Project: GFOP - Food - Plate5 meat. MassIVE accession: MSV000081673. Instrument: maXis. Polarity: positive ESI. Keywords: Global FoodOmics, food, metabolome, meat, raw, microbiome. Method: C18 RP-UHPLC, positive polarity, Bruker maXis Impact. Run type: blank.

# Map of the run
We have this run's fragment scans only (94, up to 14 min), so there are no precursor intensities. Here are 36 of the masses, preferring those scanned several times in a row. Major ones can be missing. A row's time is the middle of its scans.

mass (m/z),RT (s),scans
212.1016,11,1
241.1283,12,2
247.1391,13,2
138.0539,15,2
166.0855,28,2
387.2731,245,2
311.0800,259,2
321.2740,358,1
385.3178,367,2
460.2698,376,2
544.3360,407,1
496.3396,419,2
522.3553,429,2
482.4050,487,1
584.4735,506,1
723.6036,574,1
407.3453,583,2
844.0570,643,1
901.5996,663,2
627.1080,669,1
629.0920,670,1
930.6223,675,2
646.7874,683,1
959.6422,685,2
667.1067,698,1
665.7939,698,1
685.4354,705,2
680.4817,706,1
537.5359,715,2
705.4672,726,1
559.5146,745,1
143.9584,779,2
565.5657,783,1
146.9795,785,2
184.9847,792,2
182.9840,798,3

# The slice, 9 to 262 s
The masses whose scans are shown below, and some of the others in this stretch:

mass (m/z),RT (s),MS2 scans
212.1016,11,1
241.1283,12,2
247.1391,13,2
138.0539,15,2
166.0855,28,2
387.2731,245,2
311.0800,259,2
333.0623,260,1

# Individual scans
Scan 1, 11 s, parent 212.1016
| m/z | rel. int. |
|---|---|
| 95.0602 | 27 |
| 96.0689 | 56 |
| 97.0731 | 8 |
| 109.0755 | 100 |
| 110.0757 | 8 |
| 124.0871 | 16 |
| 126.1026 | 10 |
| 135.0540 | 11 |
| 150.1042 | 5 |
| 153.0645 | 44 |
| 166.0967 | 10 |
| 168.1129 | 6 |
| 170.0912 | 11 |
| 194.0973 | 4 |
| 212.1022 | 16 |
Tentatively N-Acetyl-3-methylhistidine, CC(=O)NC(Cc1cncn1C)C(=O)O (C9H13N3O3, [M+H]+). Confidence 0.70. Likely class: Carboxylic acids and derivatives.
Fragment ions: 95.0602 C5H7N2+ (loss of C4H7NO3) | 109.0755 C6H9N2+ (loss of C3H5NO3) | 124.0871 C6H10N3+ (loss of C3H4O3) | 126.1026 C6H12N3+ (loss of C3H2O3) | 135.0540 C7H7N2O+ (loss of C2H7NO2) | 153.0645 C7H9N2O2+ (loss of C2H5NO) | 166.0967 C8H12N3O+ (loss of CH2O2) | 168.1129 C8H14N3O+ (loss of CO2) | 170.0912 C7H12N3O2+ (loss of C2H2O) | 212.1022 C9H14N3O3+ precursor
Structure candidates for C9H13N3O3 [M+H]+, most likely first: N-Acetyl-3-methylhistidine, CC(=O)NC(Cc1cncn1C)C(=O)O 0.70 | N-Acetyl-1-methyl-histidine, CC(=O)NC(Cc1cn(C)cn1)C(=O)O 0.07 | something else 0.23

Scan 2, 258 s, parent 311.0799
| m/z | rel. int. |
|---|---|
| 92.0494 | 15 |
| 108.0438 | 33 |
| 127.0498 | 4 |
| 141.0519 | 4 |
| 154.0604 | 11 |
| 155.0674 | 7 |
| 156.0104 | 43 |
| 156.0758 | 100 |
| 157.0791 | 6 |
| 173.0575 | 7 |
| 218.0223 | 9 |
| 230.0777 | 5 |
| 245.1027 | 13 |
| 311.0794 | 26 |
Likely Sulfadimethoxine, COc1cc(NS(=O)(=O)c2ccc(N)cc2)nc(OC)n1 (C12H14N4O4S, [M+H]+). Confidence 0.79. Likely class: Benzene and substituted derivatives.
Fragment ions: 92.0494 C6H6N+ (*c1ccc(N)cc1) | 108.0438 C6H6NO+ | 154.0604 C6H8N3O2+ (*Nc1cc(OC)nc(OC)n1) | 156.0104 C6H6NO2S+ (*S(=O)(=O)c1ccc(N)cc1) | 156.0758 C6H10N3O2+ (*Nc1cc(OC)nc(OC)n1) | 218.0223 C6H8N3O4S+ (*S(=O)(=O)Nc1cc(OC)nc(OC)n1) | 245.1027 C12H13N4O2+ (loss of H2O2S) | 311.0794 C12H15N4O4S+ precursor
Structure candidates for C12H14N4O4S [M+H]+, most likely first: Sulfadimethoxine, COc1cc(NS(=O)(=O)c2ccc(N)cc2)nc(OC)n1 0.79 | sulphamoprine, COc1cc(OC)nc(NS(=O)(=O)c2ccc(N)cc2)n1 0.09 | Sulfadoxine, COc1ncnc(NS(=O)(=O)c2ccc(N)cc2)c1OC 0.05 | something else 0.07

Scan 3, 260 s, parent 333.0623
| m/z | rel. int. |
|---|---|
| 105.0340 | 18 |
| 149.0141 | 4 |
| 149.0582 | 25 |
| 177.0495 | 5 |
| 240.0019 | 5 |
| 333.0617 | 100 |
Appears at about the same time as scan 2, and the two masses fit one molecule, C12H14N4O4S, as [M+H]+ there and [M+Na]+ here. Likely Sulfadimethoxine, COc1cc(NS(=O)(=O)c2ccc(N)cc2)nc(OC)n1 (C12H14N4O4S, [M+Na]+). This ion alone may not settle the call. Confidence 0.73.
Fragment ions: 105.0340 C7H5O+ | 149.0141 C5H6N2NaS+ (loss of C7H8N2O4) | 149.0582 C7H7N3O+• | 177.0495 C6H8N3NaO2+• | 333.0617 C12H14N4NaO4S+ precursor

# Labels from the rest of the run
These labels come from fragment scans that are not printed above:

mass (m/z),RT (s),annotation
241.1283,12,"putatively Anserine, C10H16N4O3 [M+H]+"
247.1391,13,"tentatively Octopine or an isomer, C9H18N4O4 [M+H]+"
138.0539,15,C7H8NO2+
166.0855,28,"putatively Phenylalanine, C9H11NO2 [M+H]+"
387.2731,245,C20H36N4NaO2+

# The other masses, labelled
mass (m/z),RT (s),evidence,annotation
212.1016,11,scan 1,"tentatively N-Acetyl-3-methylhistidine, C9H13N3O3 [M+H]+"
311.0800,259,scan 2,"likely Sulfadimethoxine, C12H14N4O4S [M+H]+, often an added standard"
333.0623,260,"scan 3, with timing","probably [M+Na]+ of the molecule that gives 311.0800 (likely Sulfadimethoxine), often an added standard"

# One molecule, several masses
- At 259 s, 2 masses probably come from one molecule, likely Sulfadimethoxine (C12H14N4O4S), often an added standard: 311.0800 [M+H]+ and 333.0623 [M+Na]+.